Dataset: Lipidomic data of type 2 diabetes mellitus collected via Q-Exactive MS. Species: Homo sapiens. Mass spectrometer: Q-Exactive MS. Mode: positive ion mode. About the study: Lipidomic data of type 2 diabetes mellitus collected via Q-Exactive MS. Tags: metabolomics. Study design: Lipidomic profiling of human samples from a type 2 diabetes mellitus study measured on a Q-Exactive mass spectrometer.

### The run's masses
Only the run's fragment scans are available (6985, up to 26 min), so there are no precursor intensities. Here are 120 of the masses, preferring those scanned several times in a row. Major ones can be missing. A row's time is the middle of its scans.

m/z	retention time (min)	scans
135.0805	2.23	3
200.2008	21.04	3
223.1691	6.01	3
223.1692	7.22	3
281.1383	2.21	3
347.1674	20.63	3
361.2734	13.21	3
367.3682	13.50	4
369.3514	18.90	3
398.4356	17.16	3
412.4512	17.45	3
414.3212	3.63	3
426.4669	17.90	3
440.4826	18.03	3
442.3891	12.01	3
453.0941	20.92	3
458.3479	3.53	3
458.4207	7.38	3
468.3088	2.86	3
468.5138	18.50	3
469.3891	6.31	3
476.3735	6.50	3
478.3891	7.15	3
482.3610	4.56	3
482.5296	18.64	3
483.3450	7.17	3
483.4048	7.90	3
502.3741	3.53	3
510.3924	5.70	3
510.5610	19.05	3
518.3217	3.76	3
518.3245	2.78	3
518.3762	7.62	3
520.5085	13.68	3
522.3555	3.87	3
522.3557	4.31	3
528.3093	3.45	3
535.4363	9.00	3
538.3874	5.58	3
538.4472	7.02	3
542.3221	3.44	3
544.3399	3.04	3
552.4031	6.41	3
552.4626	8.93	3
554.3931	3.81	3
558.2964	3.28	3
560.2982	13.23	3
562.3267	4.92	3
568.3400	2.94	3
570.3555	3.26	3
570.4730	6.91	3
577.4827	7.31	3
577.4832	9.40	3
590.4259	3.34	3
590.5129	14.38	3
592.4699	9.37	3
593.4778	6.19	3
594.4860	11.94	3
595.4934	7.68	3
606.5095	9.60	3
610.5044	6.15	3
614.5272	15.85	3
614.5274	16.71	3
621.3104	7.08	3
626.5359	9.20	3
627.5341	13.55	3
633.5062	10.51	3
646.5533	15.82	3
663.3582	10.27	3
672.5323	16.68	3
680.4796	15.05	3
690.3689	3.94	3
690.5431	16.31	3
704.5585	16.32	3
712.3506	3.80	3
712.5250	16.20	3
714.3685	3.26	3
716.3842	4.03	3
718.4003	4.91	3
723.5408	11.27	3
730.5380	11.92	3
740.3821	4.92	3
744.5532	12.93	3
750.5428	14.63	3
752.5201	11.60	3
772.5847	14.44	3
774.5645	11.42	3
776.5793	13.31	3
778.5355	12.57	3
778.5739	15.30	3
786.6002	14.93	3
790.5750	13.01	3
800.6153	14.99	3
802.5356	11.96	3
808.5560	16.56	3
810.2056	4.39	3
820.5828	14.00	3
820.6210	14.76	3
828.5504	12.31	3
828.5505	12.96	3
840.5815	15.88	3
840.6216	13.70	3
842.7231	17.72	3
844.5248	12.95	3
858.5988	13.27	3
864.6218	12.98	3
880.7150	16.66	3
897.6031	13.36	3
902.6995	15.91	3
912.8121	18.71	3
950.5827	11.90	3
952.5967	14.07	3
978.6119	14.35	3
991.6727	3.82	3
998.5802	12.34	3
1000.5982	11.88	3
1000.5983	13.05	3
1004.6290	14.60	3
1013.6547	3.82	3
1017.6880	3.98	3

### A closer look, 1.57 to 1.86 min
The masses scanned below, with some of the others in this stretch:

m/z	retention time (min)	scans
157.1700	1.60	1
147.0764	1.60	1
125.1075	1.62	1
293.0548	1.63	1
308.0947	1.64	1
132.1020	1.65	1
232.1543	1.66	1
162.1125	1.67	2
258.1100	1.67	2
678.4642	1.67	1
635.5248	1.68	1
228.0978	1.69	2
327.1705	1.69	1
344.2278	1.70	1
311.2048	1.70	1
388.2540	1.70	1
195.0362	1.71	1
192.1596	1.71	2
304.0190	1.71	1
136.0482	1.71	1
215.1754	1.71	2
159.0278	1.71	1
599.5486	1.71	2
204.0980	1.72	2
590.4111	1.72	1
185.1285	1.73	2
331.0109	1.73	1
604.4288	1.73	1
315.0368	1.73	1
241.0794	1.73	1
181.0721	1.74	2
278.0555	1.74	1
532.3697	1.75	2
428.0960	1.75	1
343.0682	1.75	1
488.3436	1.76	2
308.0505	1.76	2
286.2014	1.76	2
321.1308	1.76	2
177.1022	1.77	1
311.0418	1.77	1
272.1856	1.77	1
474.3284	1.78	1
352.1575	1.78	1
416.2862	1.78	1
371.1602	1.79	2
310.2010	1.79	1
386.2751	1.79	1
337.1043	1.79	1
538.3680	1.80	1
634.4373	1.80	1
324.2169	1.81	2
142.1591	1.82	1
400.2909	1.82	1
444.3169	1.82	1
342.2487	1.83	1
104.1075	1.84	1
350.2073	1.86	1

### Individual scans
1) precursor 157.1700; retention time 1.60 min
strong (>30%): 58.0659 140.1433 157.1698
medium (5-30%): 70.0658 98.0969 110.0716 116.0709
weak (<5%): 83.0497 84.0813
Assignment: [M+H]+, C9H20N2, CC1(C)CC(N)CC(C)(C)N1, 4-Amino-2,2,6,6-tetramethylpyridine [level 2]. Compound class: Organoheterocyclic compounds > Piperidines.
Fragment ions:
- 58.0659 C3H8N+ (C6H13N lost)
- 84.0813 C5H10N+ tetrahydropyridinium (piperidine type)
- 140.1433 C9H18N+ (NH3 lost)
- 157.1698 C9H21N2+ precursor

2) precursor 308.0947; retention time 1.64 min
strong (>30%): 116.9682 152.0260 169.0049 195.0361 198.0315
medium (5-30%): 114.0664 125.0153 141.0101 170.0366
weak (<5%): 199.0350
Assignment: Ranked ion formulas (unconfirmed): C15H18NO4S+ 0.34.

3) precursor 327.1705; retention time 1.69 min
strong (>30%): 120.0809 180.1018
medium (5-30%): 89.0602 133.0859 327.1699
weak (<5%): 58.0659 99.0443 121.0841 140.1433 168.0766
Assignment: [M+H]+ of C19H22N2O3; probably COC(=O)C(Cc1ccccc1)NC(=O)C(N)Cc1ccccc1 or a near isomer. Likely class: Carboxylic acids and derivatives.
Fragment ions:
- 58.0659 C3H8N+
- 120.0809 C8H10N+
- 180.1018 C10H14NO2+
- 327.1699 C19H23N2O3+ precursor

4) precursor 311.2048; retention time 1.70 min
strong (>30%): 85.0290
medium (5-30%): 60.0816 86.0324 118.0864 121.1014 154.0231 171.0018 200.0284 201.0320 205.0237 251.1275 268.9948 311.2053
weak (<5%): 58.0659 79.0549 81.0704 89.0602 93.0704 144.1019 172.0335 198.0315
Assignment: By mass alone: 121.1014 C9H13+, 118.0864 C5H12NO2+, 85.0290 C4H5O2+.

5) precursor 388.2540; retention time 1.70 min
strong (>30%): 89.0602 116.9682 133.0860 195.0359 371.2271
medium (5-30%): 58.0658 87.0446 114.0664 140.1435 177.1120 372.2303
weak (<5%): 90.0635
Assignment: Likely Octaethylene glycol, OCCOCCOCCOCCOCCOCCOCCOCCO (C16H34O9, [M+NH4]+). Likely class: Organooxygen compounds.
Fragment ions:
- 87.0446 C4H7O2+
- 89.0602 C4H9O2+ (piece *CCOCCO)
- 133.0860 C6H13O3+ (piece *CCOCCOCCO)
- 177.1120 C8H17O4+ (piece *CCOCCOCCOCCO)
Candidates for C16H34O9 [M+NH4]+, with the chance of each:
- Octaethylene glycol, OCCOCCOCCOCCOCCOCCOCCOCCO, p=78%
- not listed, p=22%

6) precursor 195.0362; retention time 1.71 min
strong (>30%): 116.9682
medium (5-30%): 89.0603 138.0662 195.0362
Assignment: Likely inorganic or metal-containing ion.

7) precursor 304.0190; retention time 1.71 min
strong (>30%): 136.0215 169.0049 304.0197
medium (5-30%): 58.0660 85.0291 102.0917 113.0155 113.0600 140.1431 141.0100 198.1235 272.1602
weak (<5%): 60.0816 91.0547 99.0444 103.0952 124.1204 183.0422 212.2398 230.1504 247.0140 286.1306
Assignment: Tentative composition C15H11ClNO2S+.
Fragment ions:
- 85.0291 C4H5O2+
- 91.0547 C7H7+
- 99.0444 C5H7O2+
- 113.0155 C6H6Cl+
- 136.0215 C7H6NS+
- 141.0100 C7H6ClO+
- 169.0049 C8H6ClO2+
- 304.0197 C15H11ClNO2S+ precursor

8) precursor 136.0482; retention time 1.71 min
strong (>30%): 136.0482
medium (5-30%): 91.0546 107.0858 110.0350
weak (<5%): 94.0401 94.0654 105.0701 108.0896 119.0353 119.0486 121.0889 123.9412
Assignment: Tentative composition C4H7N3NaO+. This scan alone may not settle the call.

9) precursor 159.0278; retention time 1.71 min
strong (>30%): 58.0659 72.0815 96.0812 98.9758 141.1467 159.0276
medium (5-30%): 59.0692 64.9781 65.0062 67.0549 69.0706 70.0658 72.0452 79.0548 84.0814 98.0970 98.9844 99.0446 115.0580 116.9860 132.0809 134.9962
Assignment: By mass alone: 99.0446 C5H7O2+.

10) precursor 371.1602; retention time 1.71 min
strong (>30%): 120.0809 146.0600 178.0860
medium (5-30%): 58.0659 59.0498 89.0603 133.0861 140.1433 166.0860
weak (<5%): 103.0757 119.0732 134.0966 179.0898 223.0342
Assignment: [M+H]+ of C20H22N2O5; probably COC(=O)NC(Cc1ccccc1)C(=O)NC(Cc1ccccc1)C(=O)O or a near isomer. Likely class: Carboxylic acids and derivatives.
Fragment ions:
- 58.0659 C3H8N+
- 59.0498 C3H7O+
- 120.0809 C8H10N+
- 146.0600 C9H8NO+
- 166.0860 C9H12NO2+
- 178.0860 C10H12NO2+

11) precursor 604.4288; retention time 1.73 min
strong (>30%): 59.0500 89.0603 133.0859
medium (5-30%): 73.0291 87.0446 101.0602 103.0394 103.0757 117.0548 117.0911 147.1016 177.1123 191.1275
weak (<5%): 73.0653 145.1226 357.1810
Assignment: C28H62NO12+; most likely C28H58O12 as [M+NH4]+. No structure assigned. Likely class: Organooxygen compounds.
Fragment ions:
- 59.0500 C3H7O+
- 73.0291 C3H5O2+
- 87.0446 C4H7O2+
- 89.0603 C4H9O2+
- 101.0602 C5H9O2+
- 103.0394 C4H7O3+
- 103.0757 C5H11O2+
- 117.0548 C5H9O3+
- 117.0911 C6H13O2+
- 133.0859 C6H13O3+
- 147.1016 C7H15O3+
- 177.1123 C8H17O4+
- 191.1275 C9H19O4+

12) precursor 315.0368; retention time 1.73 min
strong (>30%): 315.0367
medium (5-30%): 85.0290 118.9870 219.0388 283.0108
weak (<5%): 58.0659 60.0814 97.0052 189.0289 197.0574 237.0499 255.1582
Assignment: C7H18NaO8P2+; most likely C7H18O8P2 as [M+Na]+. No structure assigned.
Fragment ions:
- 85.0290 C4H5O2+
- 118.9870 CH5NaO3P+
- 189.0289 C5H11NaO4P+
- 283.0108 C6H14NaO7P2+ (CH4O lost)
- 315.0367 C7H18NaO8P2+ precursor

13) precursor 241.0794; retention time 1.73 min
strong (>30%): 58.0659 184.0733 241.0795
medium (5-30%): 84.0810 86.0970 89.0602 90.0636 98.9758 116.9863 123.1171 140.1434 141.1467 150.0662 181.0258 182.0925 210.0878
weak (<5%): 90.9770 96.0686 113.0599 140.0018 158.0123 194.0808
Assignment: By mass alone: 150.0662 C7H8N3O+, 113.0599 C6H9O2+, 89.0602 C4H9O2+, 86.0970 C5H12N+, 84.0810 C5H10N+.

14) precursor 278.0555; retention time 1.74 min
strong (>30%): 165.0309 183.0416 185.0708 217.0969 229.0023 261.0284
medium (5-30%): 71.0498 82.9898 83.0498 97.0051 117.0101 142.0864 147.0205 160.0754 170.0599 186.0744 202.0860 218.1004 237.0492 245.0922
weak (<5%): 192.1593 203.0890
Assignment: Tentative composition C6H18NO7P2+.

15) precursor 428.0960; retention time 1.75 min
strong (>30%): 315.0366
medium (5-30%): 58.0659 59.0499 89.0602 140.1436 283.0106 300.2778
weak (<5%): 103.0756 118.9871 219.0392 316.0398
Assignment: By mass alone: 140.1436 C9H18N+, 89.0602 C4H9O2+.

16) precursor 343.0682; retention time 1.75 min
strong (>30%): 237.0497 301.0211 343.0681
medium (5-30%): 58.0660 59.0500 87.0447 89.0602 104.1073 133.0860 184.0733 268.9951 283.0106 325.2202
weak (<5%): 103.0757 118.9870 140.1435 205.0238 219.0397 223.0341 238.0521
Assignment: Losses from the precursor: C3H6 to 301.0211. By mass alone: 133.0860 C6H13O3+, 104.1073 C5H14NO+, 89.0602 C4H9O2+, 87.0447 C4H7O2+.

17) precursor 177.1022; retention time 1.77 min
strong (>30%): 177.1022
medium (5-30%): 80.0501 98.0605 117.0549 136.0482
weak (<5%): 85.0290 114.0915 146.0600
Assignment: Ion formula C10H13N2O+; adduct and structure open. Likely class: Pyridines and derivatives.
Fragment ions:
- 80.0501 C5H6N+ (C5H7NO lost)
- 98.0605 C5H8NO+ (C5H5N lost)
- 146.0600 C9H8NO+ (CH5N lost)
- 177.1022 C10H13N2O+ precursor

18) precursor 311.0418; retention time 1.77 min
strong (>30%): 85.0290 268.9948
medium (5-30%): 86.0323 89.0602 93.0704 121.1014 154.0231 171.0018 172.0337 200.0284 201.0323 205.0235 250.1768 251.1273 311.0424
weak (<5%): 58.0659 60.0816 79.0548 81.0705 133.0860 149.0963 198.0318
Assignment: Losses from the precursor: C3H6 to 268.9948. By mass alone: 93.0704 C7H9+, 89.0602 C4H9O2+, 85.0290 C4H5O2+.

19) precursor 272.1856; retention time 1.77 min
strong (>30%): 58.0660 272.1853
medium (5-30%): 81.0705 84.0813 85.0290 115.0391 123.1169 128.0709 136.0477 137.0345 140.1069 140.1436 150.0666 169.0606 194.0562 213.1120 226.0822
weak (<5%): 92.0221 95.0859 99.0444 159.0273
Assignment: C14H26NO4+; most likely C14H25NO4 as [M+H]+. No structure assigned.
Fragment ions:
- 58.0660 C3H8N+
- 81.0705 C6H9+
- 84.0813 C5H10N+
- 85.0290 C4H5O2+
- 95.0859 C7H11+
- 99.0444 C5H7O2+
- 115.0391 C5H7O3+
- 123.1169 C9H15+
- 128.0709 C6H10NO2+
- 140.1069 C8H14NO+
- 140.1436 C9H18N+
- 213.1120 C11H17O4+ (C3H9N lost)
- 272.1853 C14H26NO4+ precursor
Candidates for C14H25NO4 [M+H]+, with the chance of each:
- CC1(C)CC(OC(=O)CCCC(=O)O)CC(C)(C)N1, p=45%
- COC(=O)CCC(=O)OC1CC(C)(C)NC(C)(C)C1, p=9%
- CC(CC(=O)OC1CC(C)(C)NC(C)(C)C1)C(=O)O, p=3%
- not listed, p=43%

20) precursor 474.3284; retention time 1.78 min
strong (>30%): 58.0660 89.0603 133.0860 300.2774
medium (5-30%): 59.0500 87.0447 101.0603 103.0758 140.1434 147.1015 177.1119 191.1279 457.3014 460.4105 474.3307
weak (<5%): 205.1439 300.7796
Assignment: Tentative composition C21H48NO10+. Likely class: Organooxygen compounds.
Fragment ions:
- 59.0500 C3H7O+
- 87.0447 C4H7O2+
- 89.0603 C4H9O2+
- 101.0603 C5H9O2+
- 103.0758 C5H11O2+
- 133.0860 C6H13O3+
- 147.1015 C7H15O3+
- 177.1119 C8H17O4+
- 191.1279 C9H19O4+
- 205.1439 C10H21O4+
- 457.3014 C21H45O10+ (NH3 lost)
- 474.3307 C21H48NO10+ precursor

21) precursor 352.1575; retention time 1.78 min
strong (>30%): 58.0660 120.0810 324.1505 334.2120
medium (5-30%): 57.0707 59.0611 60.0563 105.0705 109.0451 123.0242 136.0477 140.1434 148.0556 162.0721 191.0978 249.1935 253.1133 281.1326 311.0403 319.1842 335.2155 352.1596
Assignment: By mass alone: 140.1434 C9H18N+, 120.0810 C8H10N+, 105.0705 C8H9+, 59.0611 C2H7N2+.

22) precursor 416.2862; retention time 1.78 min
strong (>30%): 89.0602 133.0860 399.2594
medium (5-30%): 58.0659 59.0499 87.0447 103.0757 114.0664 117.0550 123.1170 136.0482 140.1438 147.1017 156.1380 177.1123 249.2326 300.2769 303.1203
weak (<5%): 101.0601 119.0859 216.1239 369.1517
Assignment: Ion formula C18H42NO9+; adduct and structure open. Likely class: Organooxygen compounds.
Fragment ions:
- 59.0499 C3H7O+
- 87.0447 C4H7O2+
- 89.0602 C4H9O2+
- 103.0757 C5H11O2+
- 117.0550 C5H9O3+
- 119.0859 C9H11+
- 123.1170 C9H15+
- 133.0860 C6H13O3+
- 147.1017 C7H15O3+
- 156.1380 C9H18NO+
- 177.1123 C8H17O4+
- 216.1239 C10H18NO4+
- 399.2594 C18H39O9+ (NH3 lost)

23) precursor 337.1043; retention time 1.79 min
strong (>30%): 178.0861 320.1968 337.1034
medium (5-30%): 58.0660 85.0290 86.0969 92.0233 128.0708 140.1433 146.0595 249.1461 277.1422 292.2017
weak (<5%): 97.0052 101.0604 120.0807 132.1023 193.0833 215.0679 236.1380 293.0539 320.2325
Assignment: By mass alone: 132.1023 C6H14NO2+, 128.0708 C6H10NO2+, 120.0807 C8H10N+, 101.0604 C5H9O2+, 86.0969 C5H12N+, 85.0290 C4H5O2+.

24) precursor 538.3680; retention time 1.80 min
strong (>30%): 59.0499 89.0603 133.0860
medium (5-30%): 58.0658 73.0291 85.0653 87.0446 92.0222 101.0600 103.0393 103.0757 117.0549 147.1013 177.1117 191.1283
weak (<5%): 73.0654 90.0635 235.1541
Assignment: By mass alone: 133.0860 C6H13O3+, 117.0549 C5H9O3+, 103.0757 C5H11O2+, 103.0393 C4H7O3+, 101.0600 C5H9O2+, 89.0603 C4H9O2+, 87.0446 C4H7O2+, 85.0653 C5H9O+, 73.0291 C3H5O2+, 58.0658 C3H8N+.

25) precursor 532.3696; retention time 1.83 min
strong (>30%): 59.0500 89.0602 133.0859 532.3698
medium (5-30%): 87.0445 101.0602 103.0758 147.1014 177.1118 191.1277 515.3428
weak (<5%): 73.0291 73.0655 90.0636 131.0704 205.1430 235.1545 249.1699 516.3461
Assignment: C24H54NO11+; most likely C24H50O11 as [M+NH4]+. No structure assigned. Likely class: Organooxygen compounds.
Fragment ions:
- 59.0500 C3H7O+
- 73.0291 C3H5O2+
- 87.0445 C4H7O2+
- 89.0602 C4H9O2+
- 101.0602 C5H9O2+
- 103.0758 C5H11O2+
- 133.0859 C6H13O3+
- 147.1014 C7H15O3+
- 177.1118 C8H17O4+
- 191.1277 C9H19O4+
- 515.3428 C24H51O11+ (NH3 lost)
- 532.3698 C24H54NO11+ precursor
Candidates for C24H50O11 [M+NH4]+, with the chance of each:
- COCCOCCOCCOCCOCCOCCOCCOCCOCCOCCOC(C)C, p=17%
- not listed, p=83%

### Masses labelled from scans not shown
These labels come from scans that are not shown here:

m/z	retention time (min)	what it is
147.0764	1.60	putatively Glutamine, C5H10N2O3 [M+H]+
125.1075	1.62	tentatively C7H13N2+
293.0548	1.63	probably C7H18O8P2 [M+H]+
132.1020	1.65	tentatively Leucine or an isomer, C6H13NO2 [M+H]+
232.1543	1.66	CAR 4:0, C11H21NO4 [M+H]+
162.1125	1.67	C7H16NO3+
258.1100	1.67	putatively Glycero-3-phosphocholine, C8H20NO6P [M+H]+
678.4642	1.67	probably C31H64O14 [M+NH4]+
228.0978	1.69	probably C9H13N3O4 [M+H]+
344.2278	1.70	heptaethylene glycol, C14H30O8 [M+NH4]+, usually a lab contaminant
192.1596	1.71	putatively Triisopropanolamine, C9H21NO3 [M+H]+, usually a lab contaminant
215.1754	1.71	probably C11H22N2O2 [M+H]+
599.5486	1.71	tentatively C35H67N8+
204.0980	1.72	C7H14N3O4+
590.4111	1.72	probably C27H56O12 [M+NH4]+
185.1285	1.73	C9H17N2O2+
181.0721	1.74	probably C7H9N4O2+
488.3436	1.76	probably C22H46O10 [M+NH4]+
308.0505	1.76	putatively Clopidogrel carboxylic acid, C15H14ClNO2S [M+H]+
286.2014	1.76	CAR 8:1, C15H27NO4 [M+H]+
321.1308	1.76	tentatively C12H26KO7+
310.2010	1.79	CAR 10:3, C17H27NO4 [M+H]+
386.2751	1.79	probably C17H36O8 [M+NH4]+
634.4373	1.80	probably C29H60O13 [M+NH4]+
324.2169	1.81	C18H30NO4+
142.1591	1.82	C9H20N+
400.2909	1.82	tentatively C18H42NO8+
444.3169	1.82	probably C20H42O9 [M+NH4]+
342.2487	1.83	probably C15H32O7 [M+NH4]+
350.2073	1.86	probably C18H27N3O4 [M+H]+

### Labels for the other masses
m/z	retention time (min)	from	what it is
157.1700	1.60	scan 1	putatively 4-Amino-2,2,6,6-tetramethylpyridine, C9H20N2 [M+H]+, usually a lab contaminant
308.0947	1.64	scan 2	unlabelled
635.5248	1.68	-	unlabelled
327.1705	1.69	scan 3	likely COC(=O)C(Cc1ccccc1)NC(=O)C(N)Cc1ccccc1 or an isomer, C19H22N2O3 [M+H]+
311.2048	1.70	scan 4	unlabelled
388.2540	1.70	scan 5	likely Octaethylene glycol, C16H34O9 [M+NH4]+, usually a lab contaminant
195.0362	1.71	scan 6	probably an inorganic or metal-containing ion
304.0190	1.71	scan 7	tentatively C15H11ClNO2S+
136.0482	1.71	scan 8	tentatively C4H7N3NaO+
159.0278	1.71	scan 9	unlabelled
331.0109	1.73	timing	probably [M+K]+ of the molecule that gives 315.0368 (C7H18O8P2)
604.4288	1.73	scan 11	probably C28H58O12 [M+NH4]+
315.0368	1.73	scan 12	probably C7H18O8P2 [M+Na]+
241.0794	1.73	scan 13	unlabelled
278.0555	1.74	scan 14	tentatively C6H18NO7P2+
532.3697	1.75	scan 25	probably C24H50O11 [M+NH4]+
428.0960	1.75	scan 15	unlabelled
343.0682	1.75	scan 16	unlabelled
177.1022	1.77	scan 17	C10H13N2O+
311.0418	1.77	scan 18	unlabelled
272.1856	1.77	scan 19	probably C14H25NO4 [M+H]+
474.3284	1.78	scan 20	tentatively C21H48NO10+
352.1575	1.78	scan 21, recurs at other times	unlabelled (perhaps background, or a peak's tail)
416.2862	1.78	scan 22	C18H42NO9+
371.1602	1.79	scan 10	likely COC(=O)NC(Cc1ccccc1)C(=O)NC(Cc1ccccc1)C(=O)O or an isomer, C20H22N2O5 [M+H]+
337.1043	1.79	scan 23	unlabelled
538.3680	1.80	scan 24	unlabelled
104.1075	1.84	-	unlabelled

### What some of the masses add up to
- At 1.73 min, 2 masses probably come from one molecule, C7H18O8P2: 315.0368 [M+Na]+ and 331.0109 [M+K]+.